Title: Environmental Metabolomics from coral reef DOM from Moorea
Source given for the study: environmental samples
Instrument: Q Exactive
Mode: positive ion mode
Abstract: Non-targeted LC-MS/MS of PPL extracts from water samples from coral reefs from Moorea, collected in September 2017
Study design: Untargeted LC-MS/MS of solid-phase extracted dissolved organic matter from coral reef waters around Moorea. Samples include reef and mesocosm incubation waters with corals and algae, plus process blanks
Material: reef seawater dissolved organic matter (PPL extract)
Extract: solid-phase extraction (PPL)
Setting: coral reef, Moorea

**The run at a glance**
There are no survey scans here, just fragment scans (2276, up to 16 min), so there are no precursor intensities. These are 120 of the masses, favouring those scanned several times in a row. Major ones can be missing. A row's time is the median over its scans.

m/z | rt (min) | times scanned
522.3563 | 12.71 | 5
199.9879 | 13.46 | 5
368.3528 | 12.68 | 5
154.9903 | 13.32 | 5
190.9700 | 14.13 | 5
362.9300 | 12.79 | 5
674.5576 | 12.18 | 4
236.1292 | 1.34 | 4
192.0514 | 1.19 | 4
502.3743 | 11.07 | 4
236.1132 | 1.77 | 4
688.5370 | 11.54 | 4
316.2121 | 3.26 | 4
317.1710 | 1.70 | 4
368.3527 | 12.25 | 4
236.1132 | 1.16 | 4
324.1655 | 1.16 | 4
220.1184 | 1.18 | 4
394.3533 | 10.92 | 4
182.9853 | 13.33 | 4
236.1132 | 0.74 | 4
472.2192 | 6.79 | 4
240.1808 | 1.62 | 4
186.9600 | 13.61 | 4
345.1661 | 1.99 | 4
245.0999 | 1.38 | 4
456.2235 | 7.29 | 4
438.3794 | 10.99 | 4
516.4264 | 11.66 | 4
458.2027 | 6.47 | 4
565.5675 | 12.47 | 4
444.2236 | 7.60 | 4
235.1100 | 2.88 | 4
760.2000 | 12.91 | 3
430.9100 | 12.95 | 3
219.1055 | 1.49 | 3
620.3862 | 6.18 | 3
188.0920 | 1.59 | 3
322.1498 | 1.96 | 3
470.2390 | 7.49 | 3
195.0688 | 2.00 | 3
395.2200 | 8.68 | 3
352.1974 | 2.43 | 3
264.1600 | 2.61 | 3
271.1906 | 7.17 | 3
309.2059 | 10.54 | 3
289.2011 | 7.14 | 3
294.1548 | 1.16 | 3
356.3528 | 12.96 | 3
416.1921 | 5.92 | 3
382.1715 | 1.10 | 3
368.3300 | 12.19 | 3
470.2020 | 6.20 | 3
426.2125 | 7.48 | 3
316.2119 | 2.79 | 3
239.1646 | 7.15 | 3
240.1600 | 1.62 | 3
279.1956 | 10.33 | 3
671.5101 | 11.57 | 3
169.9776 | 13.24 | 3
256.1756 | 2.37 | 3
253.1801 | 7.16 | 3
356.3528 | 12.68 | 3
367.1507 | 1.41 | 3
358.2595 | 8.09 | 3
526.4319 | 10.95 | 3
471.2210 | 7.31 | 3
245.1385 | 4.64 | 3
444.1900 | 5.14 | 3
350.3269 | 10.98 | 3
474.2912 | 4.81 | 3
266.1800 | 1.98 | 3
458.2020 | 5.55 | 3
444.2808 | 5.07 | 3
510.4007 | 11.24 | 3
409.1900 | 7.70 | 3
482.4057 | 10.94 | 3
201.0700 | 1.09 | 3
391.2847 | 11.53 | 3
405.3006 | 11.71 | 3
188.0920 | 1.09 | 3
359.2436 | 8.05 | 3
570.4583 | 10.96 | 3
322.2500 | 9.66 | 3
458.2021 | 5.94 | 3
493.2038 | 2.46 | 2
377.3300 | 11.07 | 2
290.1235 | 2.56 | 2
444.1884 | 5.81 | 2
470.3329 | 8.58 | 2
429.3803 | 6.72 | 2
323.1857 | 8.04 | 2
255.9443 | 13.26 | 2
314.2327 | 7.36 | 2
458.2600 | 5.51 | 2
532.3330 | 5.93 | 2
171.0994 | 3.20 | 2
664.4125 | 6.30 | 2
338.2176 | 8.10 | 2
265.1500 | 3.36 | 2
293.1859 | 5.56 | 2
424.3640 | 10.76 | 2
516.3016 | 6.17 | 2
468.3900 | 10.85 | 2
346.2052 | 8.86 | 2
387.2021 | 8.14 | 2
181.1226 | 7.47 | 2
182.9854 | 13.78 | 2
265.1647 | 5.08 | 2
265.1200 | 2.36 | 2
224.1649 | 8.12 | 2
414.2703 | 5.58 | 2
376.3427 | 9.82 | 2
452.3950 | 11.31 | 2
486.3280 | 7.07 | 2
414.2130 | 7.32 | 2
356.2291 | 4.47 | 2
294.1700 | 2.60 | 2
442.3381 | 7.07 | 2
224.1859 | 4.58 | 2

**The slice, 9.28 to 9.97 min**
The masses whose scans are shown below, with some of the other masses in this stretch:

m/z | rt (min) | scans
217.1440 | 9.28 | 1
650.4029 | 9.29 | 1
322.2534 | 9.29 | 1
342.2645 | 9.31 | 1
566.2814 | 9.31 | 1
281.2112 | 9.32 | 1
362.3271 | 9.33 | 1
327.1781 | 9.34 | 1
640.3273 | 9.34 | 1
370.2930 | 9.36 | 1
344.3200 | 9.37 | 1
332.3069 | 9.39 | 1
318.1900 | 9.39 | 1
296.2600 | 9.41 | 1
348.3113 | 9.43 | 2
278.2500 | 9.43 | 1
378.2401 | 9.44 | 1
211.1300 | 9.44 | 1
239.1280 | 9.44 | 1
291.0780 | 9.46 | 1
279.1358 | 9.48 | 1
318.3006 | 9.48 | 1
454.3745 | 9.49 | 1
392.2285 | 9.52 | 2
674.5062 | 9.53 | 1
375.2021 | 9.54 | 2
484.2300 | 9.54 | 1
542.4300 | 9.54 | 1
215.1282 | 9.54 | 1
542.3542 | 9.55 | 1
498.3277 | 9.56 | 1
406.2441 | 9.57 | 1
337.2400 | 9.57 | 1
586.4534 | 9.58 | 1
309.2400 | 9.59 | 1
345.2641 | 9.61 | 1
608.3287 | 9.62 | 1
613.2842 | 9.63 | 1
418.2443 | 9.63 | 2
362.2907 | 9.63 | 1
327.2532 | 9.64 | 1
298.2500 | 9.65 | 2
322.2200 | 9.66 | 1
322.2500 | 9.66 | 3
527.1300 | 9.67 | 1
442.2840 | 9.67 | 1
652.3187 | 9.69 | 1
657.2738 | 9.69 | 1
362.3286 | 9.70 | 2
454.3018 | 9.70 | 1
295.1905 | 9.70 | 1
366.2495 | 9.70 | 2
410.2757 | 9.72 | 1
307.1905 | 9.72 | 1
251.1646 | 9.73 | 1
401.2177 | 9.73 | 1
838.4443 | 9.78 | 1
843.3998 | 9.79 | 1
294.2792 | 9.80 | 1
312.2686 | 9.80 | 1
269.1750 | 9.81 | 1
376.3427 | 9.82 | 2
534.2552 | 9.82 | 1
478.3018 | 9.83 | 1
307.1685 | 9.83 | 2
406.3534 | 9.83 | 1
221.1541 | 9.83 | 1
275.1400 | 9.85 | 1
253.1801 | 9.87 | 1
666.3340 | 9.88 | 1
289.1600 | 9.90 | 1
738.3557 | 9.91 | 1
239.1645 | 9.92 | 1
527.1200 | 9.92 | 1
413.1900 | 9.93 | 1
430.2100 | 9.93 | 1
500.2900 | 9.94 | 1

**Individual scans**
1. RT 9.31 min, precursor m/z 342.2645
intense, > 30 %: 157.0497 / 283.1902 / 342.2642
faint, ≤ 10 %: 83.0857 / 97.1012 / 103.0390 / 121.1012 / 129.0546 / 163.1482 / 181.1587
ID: Ion formula C19H36NO4+; adduct and structure open. Likely class: Fatty Acyls.
Annotated peaks: 342.2642 precursor; 283.1902 C16H27O4+ (loss of C3H9N); 181.1587 C12H21O+ (loss of C7H15NO3); 163.1482 C12H19+ (loss of C7H17NO4); 157.0497 C7H9O4+ (loss of C12H27N); 97.1012 C7H13+; 83.0857 C6H11+

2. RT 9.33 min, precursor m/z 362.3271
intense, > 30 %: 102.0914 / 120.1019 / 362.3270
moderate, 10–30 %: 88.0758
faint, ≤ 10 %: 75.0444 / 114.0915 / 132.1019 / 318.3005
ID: Ion formula C20H44NO4+; adduct and structure open. Likely class: Organonitrogen compounds.
Annotated peaks: 362.3270 precursor; 318.3005 C18H40NO3+ (loss of C2H4O); 132.1019 C6H14NO2+; 120.1019 C5H14NO2+; 102.0914 C5H12NO+; 88.0758 C4H10NO+

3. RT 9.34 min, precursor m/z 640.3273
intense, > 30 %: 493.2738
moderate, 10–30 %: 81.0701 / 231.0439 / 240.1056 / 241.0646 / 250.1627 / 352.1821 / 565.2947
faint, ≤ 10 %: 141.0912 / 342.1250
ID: Mass differences fit C2H5NO2 to 565.2947. By mass alone: 141.0912 C8H13O2+, 81.0701 C6H9+. Candidate ion formulas, none certain: C31H50N3O9S+ 0.35.

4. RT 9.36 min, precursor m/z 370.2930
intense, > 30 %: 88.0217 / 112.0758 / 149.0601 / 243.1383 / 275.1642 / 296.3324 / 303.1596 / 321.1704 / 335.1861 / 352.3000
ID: Ion formula C19H41NNaO4+; adduct and structure open. This ion alone may not settle the call.

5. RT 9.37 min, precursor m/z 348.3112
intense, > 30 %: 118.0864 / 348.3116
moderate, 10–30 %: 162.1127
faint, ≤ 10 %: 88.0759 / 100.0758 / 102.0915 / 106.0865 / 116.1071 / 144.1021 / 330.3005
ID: Ion C19H42NO4+, likely [M+H]+ of C19H41NO4; structure open. Likely class: Organooxygen compounds.
Annotated peaks: 348.3116 precursor; 330.3005 C19H40NO3+ (loss of H2O); 162.1127 C7H16NO3+ (loss of C12H26O); 144.1021 C7H14NO2+; 118.0864 C5H12NO2+; 102.0915 C5H12NO+; 100.0758 C5H10NO+; 88.0759 C4H10NO+
Candidates for C19H41NO4 [M+H]+, with the chance of each: 0.47 1-[bis(2-hydroxyethyl)amino]-3-dodecoxypropan-2-ol, CCCCCCCCCCCCOCC(O)CN(CCO)CCO; 0.53 not listed

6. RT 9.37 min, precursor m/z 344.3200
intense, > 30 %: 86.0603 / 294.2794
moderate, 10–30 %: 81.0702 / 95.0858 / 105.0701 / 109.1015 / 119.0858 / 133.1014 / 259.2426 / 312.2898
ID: By mass alone: 133.1014 C10H13+, 119.0858 C9H11+, 109.1015 C8H13+, 105.0701 C8H9+, 95.0858 C7H11+, 86.0603 C4H8NO+, 81.0702 C6H9+.

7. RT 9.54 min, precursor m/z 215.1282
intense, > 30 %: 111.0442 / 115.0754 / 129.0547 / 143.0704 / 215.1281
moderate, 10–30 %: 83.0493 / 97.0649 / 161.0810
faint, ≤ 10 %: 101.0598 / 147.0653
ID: Ion formula C11H19O4+; adduct and structure open.
Annotated peaks: 215.1281 precursor; 161.0810 C7H13O4+ (loss of C4H6); 143.0704 C7H11O3+ (loss of C4H8O); 129.0547 C6H9O3+ (loss of C5H10O); 115.0754 C6H11O2+ (loss of C5H8O2); 111.0442 C6H7O2+ (loss of C5H12O2); 97.0649 C6H9O+ (loss of C5H10O3); 83.0493 C5H7O+ (loss of C6H12O3)

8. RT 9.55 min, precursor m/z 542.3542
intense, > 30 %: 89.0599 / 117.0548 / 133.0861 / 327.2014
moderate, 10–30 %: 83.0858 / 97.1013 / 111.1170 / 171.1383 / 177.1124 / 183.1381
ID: Ion C25H52NO11+, likely [M+NH4]+ of C25H48O11; structure open.
Annotated peaks: 327.2014 C14H31O8+; 183.1381 C11H19O2+; 177.1124 C8H17O4+; 171.1383 C10H19O2+; 133.0861 C6H13O3+; 117.0548 C5H9O3+; 111.1170 C8H15+; 97.1013 C7H13+; 89.0599 C4H9O2+; 83.0858 C6H11+

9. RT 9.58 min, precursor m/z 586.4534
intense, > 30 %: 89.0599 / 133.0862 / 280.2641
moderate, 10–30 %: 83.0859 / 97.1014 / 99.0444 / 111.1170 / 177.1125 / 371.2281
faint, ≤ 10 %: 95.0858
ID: Ion formula C29H64NO10+; adduct and structure open.
Annotated peaks: 371.2281 C16H35O9+; 280.2641 C18H34NO+; 177.1125 C8H17O4+; 133.0862 C6H13O3+; 111.1170 C8H15+; 99.0444 C5H7O2+; 97.1014 C7H13+; 95.0858 C7H11+; 89.0599 C4H9O2+; 83.0859 C6H11+

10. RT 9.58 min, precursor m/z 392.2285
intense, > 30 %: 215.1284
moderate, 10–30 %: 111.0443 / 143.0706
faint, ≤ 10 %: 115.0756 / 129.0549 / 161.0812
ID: Ion C18H34NO8+, likely [M+NH4]+ of C18H30O8; structure open.
Annotated peaks: 215.1284 C11H19O4+ (loss of C7H15NO4); 143.0706 C7H11O3+; 129.0549 C6H9O3+; 115.0756 C6H11O2+; 111.0443 C6H7O2+
Candidates for C18H30O8 [M+NH4]+, with the chance of each: 0.26 COC(=O)CCCCC(=O)OCCCCOC(=O)CCCCC(=O)OC; 0.74 not listed

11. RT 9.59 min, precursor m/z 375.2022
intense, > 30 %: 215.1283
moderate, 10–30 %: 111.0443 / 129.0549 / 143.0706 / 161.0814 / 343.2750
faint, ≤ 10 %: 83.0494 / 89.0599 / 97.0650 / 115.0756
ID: Comes out with scan 10, and the two masses fit one molecule, C18H30O8, as [M+NH4]+ there and [M+H]+ here. That would make the ion C18H31O8+.
Annotated peaks: 215.1283 C11H19O4+ (loss of C7H12O4); 161.0814 C7H13O4+; 143.0706 C7H11O3+; 129.0549 C6H9O3+; 115.0756 C6H11O2+; 111.0443 C6H7O2+; 83.0494 C5H7O+
Candidates for C18H30O8 [M+H]+, with the chance of each: 0.16 COC(=O)CCCCC(=O)OCCCCOC(=O)CCCCC(=O)OC; 0.84 not listed

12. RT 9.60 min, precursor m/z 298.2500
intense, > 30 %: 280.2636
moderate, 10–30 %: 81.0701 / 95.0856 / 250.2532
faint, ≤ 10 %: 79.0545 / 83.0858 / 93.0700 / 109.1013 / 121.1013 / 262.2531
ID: By mass alone: 109.1013 C8H13+, 95.0856 C7H11+, 93.0700 C7H9+, 83.0858 C6H11+, 81.0701 C6H9+, 79.0545 C6H7+.

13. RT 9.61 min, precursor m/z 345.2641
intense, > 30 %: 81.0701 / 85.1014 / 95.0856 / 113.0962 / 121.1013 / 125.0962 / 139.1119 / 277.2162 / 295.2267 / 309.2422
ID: A weak lead: FA 18:1;O3 methyl ester, C19H36O5, [M+H]+.
Annotated peaks: 309.2422 C19H33O3+ (loss of 2 H2O); 295.2267 C18H31O3+; 277.2162 C18H29O2+; 139.1119 C9H15O+; 125.0962 C8H13O+; 121.1013 C9H13+; 113.0962 C7H13O+; 95.0856 C7H11+; 85.1014 C6H13+; 81.0701 C6H9+

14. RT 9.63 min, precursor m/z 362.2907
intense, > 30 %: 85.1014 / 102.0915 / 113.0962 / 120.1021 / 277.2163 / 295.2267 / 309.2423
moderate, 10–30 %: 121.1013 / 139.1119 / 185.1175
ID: Comes out with scan 13, and the two masses fit one molecule, C19H36O5, as [M+H]+ there and [M+NH4]+ here. That would make the ion C19H40NO5+.
Annotated peaks: 309.2423 C19H33O3+ (loss of 2 H2O + NH3); 295.2267 C18H31O3+; 277.2163 C18H29O2+; 185.1175 C10H17O3+; 139.1119 C9H15O+; 121.1013 C9H13+; 113.0962 C7H13O+; 85.1014 C6H13+

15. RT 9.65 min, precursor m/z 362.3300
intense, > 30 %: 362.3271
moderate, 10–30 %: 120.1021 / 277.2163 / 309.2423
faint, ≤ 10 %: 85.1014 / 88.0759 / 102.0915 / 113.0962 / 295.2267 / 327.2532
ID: By mass alone: 120.1021 C5H14NO2+, 113.0962 C7H13O+, 102.0915 C5H12NO+, 88.0759 C4H10NO+, 85.1014 C6H13+.

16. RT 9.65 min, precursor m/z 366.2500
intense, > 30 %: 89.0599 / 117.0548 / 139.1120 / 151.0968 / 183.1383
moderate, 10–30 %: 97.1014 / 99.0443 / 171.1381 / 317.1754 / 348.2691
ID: Ion C17H36NO7+, likely [M+NH4]+ of C17H32O7; structure open. A better scan would help confirm this.
Annotated peaks: 183.1383 C11H19O2+; 171.1381 C10H19O2+ (loss of C7H17NO5); 151.0968 C6H15O4+; 139.1120 C9H15O+; 117.0548 C5H9O3+; 99.0443 C5H7O2+; 97.1014 C7H13+; 89.0599 C4H9O2+

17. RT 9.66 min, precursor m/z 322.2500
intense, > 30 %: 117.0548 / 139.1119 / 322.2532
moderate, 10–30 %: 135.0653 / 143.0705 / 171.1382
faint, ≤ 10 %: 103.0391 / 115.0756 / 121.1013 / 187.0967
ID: By mass alone: 171.1382 C10H19O2+, 139.1119 C9H15O+, 121.1013 C9H13+, 117.0548 C5H9O3+, 115.0756 C6H11O2+, 103.0391 C4H7O3+. Candidate ion formulas, none certain: C16H37NO3P+ 0.12.

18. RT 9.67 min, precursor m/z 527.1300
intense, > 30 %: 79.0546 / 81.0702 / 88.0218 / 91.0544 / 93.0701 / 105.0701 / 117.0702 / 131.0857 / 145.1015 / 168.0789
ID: By mass alone: 145.1015 C11H13+, 131.0857 C10H11+, 117.0702 C9H9+, 105.0701 C8H9+, 93.0701 C7H9+, 91.0544 C7H7+, 81.0702 C6H9+, 79.0546 C6H7+. Commonly read as 91.0544 (benzyl or tropylium), though other structures fit.

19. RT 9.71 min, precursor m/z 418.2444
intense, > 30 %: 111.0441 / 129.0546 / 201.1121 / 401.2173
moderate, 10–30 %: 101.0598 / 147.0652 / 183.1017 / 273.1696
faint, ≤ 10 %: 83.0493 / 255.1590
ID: [M+NH4]+ of C20H32O8. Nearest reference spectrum (AA-BD)2 cylic, O=C1CCCCC(=O)OCCCCOC(=O)CCCCC(=O)OCCCCO1; the fit is partial, so an isomer is as likely.
Annotated peaks: 401.2173 C20H33O8+ (loss of NH3); 255.1590 C14H23O4+ (loss of C6H13NO4); 201.1121 C10H17O4+; 183.1017 C10H15O3+; 147.0652 C6H11O4+; 129.0546 C6H9O3+; 111.0441 C6H7O2+; 101.0598 C5H9O2+; 83.0493 C5H7O+

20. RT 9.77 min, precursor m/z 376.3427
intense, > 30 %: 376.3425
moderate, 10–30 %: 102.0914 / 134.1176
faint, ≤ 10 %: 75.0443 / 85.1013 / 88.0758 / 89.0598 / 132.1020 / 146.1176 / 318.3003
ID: Ion formula C21H46NO4+; adduct and structure open. Likely class: Organonitrogen compounds.
Annotated peaks: 376.3425 precursor; 318.3003 C18H40NO3+ (loss of C3H6O); 146.1176 C7H16NO2+; 134.1176 C6H16NO2+; 132.1020 C6H14NO2+; 102.0914 C5H12NO+; 88.0758 C4H10NO+; 85.1013 C6H13+; 75.0443 C3H7O2+

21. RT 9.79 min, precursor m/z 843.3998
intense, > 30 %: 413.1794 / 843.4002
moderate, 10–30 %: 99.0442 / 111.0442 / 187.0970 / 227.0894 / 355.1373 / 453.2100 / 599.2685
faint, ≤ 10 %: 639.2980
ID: Best ion formula, uncertain: C39H64NaO18+.
Annotated peaks: 843.4002 precursor; 639.2980 C30H48NaO13+; 599.2685 C27H44NaO13+; 453.2100 C21H34NaO9+; 413.1794 C18H30NaO9+; 355.1373 C15H24NaO8+; 227.0894 C9H16NaO5+; 187.0970 C9H15O4+; 111.0442 C6H7O2+; 99.0442 C5H7O2+

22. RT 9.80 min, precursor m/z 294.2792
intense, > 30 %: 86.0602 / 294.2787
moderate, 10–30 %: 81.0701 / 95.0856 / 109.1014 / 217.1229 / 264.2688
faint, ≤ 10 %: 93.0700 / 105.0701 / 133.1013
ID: Ion formula C19H36NO+; adduct and structure open.
Annotated peaks: 294.2787 precursor; 264.2688 C18H34N+ (loss of CH2O); 133.1013 C10H13+; 109.1014 C8H13+ (loss of C11H23NO); 105.0701 C8H9+; 95.0856 C7H11+ (loss of C12H25NO); 93.0700 C7H9+; 86.0602 C4H8NO+; 81.0701 C6H9+

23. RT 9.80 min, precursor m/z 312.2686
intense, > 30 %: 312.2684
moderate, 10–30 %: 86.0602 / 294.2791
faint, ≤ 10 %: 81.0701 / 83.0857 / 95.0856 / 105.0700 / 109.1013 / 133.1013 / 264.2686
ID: By mass alone: 133.1013 C10H13+, 109.1013 C8H13+, 105.0700 C8H9+, 95.0856 C7H11+, 86.0602 C4H8NO+, 83.0857 C6H11+, 81.0701 C6H9+.

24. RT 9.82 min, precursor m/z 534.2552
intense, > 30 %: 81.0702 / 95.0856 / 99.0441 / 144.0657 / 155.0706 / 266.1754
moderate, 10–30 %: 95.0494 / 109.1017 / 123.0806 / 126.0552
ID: Best ion formula, uncertain: C24H40NO12+.
Annotated peaks: 266.1754 C15H24NO3+; 155.0706 C8H11O3+; 144.0657 C6H10NO3+; 126.0552 C6H8NO2+; 123.0806 C8H11O+; 109.1017 C8H13+; 99.0441 C5H7O2+; 95.0856 C7H11+; 95.0494 C6H7O+; 81.0702 C6H9+

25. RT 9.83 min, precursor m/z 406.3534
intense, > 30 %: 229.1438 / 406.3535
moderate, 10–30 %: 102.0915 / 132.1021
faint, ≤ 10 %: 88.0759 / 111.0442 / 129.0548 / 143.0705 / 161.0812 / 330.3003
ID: Ion C22H48NO5+, likely [M]+ of C22H48NO5; structure open.
Annotated peaks: 406.3535 precursor; 330.3003 C19H40NO3+ (loss of C3H8O2); 161.0812 C7H13O4+; 143.0705 C7H11O3+; 132.1021 C6H14NO2+; 129.0548 C6H9O3+; 111.0442 C6H7O2+; 102.0915 C5H12NO+; 88.0759 C4H10NO+

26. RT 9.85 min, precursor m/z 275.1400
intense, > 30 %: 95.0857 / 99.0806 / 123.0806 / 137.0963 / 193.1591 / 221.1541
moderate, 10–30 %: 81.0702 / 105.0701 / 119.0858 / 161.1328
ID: By mass alone: 161.1328 C12H17+, 137.0963 C9H13O+, 123.0806 C8H11O+, 119.0858 C9H11+, 105.0701 C8H9+, 99.0806 C6H11O+, 95.0857 C7H11+, 81.0702 C6H9+.

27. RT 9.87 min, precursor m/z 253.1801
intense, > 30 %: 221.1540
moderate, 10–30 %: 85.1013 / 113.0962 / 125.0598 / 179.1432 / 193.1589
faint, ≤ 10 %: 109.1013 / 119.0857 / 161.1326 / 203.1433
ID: Ion C15H25O3+, likely [M+H]+ of C15H24O3; structure open.
Annotated peaks: 221.1540 C14H21O2+ (loss of CH4O); 203.1433 C14H19O+; 193.1589 C13H21O+ (loss of C2H4O2); 179.1432 C12H19O+ (loss of C3H6O2); 161.1326 C12H17+ (loss of C3H8O3); 125.0598 C7H9O2+ (loss of C8H16O); 119.0857 C9H11+ (loss of C6H14O3); 113.0962 C7H13O+ (loss of C8H12O2); 109.1013 C8H13+ (loss of C7H12O3); 85.1013 C6H13+ (loss of C9H12O3)

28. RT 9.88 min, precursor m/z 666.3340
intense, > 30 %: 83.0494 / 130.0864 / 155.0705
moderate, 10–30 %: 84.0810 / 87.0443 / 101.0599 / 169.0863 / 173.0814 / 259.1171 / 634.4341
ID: Ion formula C30H52NO15+; adduct and structure open. A better scan would help confirm this.
Annotated peaks: 259.1171 C12H19O6+; 173.0814 C8H13O4+; 169.0863 C9H13O3+; 155.0705 C8H11O3+; 101.0599 C5H9O2+; 87.0443 C4H7O2+; 83.0494 C5H7O+

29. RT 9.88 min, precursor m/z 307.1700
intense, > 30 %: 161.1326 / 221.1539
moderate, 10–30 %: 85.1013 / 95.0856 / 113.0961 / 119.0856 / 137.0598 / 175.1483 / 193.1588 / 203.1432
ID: Candidate ion formulas, none certain: C21H23O2+ 0.84. If C21H23O2+: peaks explained: 203.1432 C14H19O+, 175.1483 C13H19+, 161.1326 C12H17+, 137.0598 C8H9O2+, 119.0856 C9H11+, 113.0961 C7H13O+, 95.0856 C7H11+, 85.1013 C6H13+.

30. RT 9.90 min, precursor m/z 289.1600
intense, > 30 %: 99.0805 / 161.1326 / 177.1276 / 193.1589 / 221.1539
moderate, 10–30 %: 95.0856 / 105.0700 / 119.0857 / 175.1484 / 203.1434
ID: By mass alone: 119.0857 C9H11+, 105.0700 C8H9+, 99.0805 C6H11O+, 95.0856 C7H11+.

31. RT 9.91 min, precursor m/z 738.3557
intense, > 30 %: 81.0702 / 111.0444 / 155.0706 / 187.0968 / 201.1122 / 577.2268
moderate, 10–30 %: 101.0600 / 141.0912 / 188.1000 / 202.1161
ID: Best ion formula, uncertain: C33H56NO17+.
Annotated peaks: 201.1122 C10H17O4+; 187.0968 C9H15O4+; 155.0706 C8H11O3+; 141.0912 C8H13O2+; 111.0444 C6H7O2+; 101.0600 C5H9O2+; 81.0702 C6H9+

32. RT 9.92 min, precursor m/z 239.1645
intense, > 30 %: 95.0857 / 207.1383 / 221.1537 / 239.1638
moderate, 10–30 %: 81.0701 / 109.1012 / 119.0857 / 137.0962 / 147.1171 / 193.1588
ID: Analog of Methyl jasmonate (CCC=CCC1C(=O)CCC1CC(=O)OC); mass difference +14.0157, +CH2. 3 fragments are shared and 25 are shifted. So [M+H]+ of C14H22O3. Treat the relationship as a lead only.
Annotated peaks: 239.1638 precursor; 221.1537 C14H21O2+ (loss of H2O); 207.1383 C13H19O2+ (loss of CH4O); 147.1171 C11H15+ (loss of C3H8O3); 137.0962 C9H13O+ (loss of C5H10O2); 119.0857 C9H11+ (loss of C5H12O3); 109.1012 C8H13+ (loss of C6H10O3); 95.0857 C7H11+ (loss of C7H12O3); 81.0701 C6H9+ (loss of C8H14O3)

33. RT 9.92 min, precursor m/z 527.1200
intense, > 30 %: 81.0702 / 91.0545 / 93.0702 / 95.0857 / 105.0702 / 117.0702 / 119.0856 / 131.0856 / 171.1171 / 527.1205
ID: Candidate ion formulas, none certain: C26H23O12+ 0.60; C27H19N4O8+ 0.08. If C26H23O12+: fragments: 171.1171 C13H15+, 131.0856 C10H11+, 119.0856 C9H11+, 117.0702 C9H9+, 105.0702 C8H9+, 95.0857 C7H11+, 93.0702 C7H9+, 91.0545 C7H7+, 81.0702 C6H9+.

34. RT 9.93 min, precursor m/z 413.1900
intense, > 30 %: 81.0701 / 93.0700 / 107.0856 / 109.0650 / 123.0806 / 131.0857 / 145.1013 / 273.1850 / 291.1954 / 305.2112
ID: Candidate ion formulas, none certain: C23H29N2O3S+ 0.79. Top candidate: [M+H]+ of C23H28N2O3S. If C23H29N2O3S+: assigned ions: 273.1850 C18H25O2+, 145.1013 C11H13+, 131.0857 C10H11+, 123.0806 C8H11O+, 109.0650 C7H9O+, 107.0856 C8H11+, 93.0700 C7H9+, 81.0701 C6H9+.

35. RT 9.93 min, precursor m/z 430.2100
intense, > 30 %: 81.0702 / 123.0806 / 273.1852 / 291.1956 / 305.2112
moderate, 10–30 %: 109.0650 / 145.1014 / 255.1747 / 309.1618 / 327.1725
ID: By mass alone: 145.1014 C11H13+, 123.0806 C8H11O+, 109.0650 C7H9O+, 81.0702 C6H9+.

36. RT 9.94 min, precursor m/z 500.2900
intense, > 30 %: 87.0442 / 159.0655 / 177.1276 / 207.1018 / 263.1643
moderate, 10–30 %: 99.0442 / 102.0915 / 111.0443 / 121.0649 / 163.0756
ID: By mass alone: 159.0655 C7H11O4+, 121.0649 C8H9O+, 111.0443 C6H7O2+, 102.0915 C5H12NO+, 99.0442 C5H7O2+, 87.0442 C4H7O2+.

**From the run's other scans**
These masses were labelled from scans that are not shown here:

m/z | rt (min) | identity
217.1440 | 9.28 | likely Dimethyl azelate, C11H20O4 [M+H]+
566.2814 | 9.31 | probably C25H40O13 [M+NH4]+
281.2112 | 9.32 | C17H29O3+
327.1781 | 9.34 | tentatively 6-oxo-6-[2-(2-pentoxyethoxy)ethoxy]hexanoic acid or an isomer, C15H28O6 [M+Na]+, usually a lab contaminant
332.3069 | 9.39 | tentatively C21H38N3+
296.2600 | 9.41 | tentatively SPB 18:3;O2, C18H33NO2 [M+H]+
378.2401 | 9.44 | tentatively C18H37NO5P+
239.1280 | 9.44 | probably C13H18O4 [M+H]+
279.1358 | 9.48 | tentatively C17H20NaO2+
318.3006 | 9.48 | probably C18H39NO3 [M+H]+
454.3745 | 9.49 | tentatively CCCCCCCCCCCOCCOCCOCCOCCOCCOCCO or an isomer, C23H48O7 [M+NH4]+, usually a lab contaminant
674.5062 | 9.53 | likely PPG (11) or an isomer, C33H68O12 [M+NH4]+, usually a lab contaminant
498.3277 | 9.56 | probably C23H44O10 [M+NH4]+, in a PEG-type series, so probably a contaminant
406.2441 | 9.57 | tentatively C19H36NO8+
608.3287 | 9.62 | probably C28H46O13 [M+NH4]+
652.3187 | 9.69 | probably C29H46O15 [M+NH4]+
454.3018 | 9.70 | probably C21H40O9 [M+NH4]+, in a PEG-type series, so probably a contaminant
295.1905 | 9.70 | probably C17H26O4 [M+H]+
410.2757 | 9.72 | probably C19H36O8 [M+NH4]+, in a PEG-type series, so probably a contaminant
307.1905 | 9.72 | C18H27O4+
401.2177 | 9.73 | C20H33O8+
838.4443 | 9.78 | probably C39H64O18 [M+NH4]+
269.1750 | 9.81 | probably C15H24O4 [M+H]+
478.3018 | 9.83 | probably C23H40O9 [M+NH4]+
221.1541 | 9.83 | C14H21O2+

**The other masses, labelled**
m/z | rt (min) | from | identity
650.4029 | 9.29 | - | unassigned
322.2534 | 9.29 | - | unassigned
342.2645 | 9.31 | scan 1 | C19H36NO4+
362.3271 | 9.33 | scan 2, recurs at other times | C20H44NO4+ (perhaps background, or a peak's tail)
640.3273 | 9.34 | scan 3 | unassigned
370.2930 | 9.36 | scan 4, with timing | probably [M+Na]+ of the molecule that gives 348.3113 (C19H41NO4)
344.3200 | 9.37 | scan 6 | unassigned
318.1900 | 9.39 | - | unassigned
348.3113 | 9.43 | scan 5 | probably C19H41NO4 [M+H]+
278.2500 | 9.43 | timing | probably [M+H-H2O]+ of the molecule that gives 296.2600 (tentatively SPB 18:3;O2)
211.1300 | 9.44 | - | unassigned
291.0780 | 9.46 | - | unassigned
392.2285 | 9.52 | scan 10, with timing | probably [M+NH4]+ of the molecule that gives 375.2021 (C18H30O8)
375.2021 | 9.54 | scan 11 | probably C18H30O8 [M+H]+
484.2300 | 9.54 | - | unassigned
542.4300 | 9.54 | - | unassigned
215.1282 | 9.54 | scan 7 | C11H19O4+
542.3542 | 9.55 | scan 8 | probably C25H48O11 [M+NH4]+, in a PEG-type series, so probably a contaminant
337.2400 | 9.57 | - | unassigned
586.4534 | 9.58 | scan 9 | C29H64NO10+
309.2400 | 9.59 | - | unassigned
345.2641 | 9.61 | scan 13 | tentatively FA 18:1;O3 methyl ester, C19H36O5 [M+H]+
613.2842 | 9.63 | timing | probably [M+Na]+ of the molecule that gives 608.3287 (C28H46O13)
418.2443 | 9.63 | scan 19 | tentatively (AA-BD)2 cylic or an isomer, C20H32O8 [M+NH4]+, usually a lab contaminant
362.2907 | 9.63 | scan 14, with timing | probably [M+NH4]+ of the molecule that gives 345.2641 (tentatively FA 18:1;O3 methyl ester)
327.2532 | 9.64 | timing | probably [M+H-H2O]+ of the molecule that gives 345.2641 (tentatively FA 18:1;O3 methyl ester)
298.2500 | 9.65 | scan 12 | unassigned
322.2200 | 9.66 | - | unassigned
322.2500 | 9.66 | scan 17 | unassigned
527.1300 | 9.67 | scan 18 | unassigned
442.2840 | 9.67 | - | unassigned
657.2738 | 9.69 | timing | probably [M+Na]+ of the molecule that gives 652.3187 (C29H46O15)
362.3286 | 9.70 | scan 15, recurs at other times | unassigned (perhaps background, or a peak's tail)
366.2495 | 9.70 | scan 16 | probably C17H32O7 [M+NH4]+, in a PEG-type series, so probably a contaminant
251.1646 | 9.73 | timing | probably [M+H-H2O]+ of the molecule that gives 269.1750 (C15H24O4)
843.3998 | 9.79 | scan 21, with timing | probably [M+Na]+ of the molecule that gives 838.4443 (C39H64O18)
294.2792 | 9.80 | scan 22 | C19H36NO+
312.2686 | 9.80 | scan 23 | unassigned
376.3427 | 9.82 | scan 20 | C21H46NO4+
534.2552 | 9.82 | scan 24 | tentatively C24H40NO12+
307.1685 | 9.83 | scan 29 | unassigned
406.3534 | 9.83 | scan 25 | probably C22H48NO5 [M]+
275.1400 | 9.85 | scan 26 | unassigned
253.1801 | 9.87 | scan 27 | probably C15H24O3 [M+H]+
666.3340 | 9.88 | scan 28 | probably C30H52NO15+
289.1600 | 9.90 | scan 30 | unassigned
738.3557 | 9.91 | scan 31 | tentatively C33H56NO17+
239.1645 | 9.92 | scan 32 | probably C14H22O3 [M+H]+
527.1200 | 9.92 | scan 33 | unassigned
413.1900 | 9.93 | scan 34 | unassigned
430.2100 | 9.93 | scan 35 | unassigned
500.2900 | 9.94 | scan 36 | unassigned

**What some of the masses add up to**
- At 9.41 min, 2 masses probably come from one molecule, tentatively SPB 18:3;O2 (C18H33NO2): 296.2600 [M+H]+ and 278.2500 [M+H-H2O]+.
- At 9.43 min, 2 masses probably come from one molecule, C19H41NO4: 348.3113 [M+H]+ and 370.2930 [M+Na]+.
- At 9.54 min, 2 masses probably come from one molecule, C18H30O8: 375.2021 [M+H]+ and 392.2285 [M+NH4]+.
- At 9.61 min, 3 masses probably come from one molecule, tentatively FA 18:1;O3 methyl ester (C19H36O5): 345.2641 [M+H]+, 362.2907 [M+NH4]+ and 327.2532 [M+H-H2O]+.
- At 9.62 min, 2 masses probably come from one molecule, C28H46O13: 608.3287 [M+NH4]+ and 613.2842 [M+Na]+.
- At 9.69 min, 2 masses probably come from one molecule, C29H46O15: 652.3187 [M+NH4]+ and 657.2738 [M+Na]+.
- At 9.78 min, 2 masses probably come from one molecule, C39H64O18: 838.4443 [M+NH4]+ and 843.3998 [M+Na]+.
- At 9.81 min, 2 masses probably come from one molecule, C15H24O4: 269.1750 [M+H]+ and 251.1646 [M+H-H2O]+.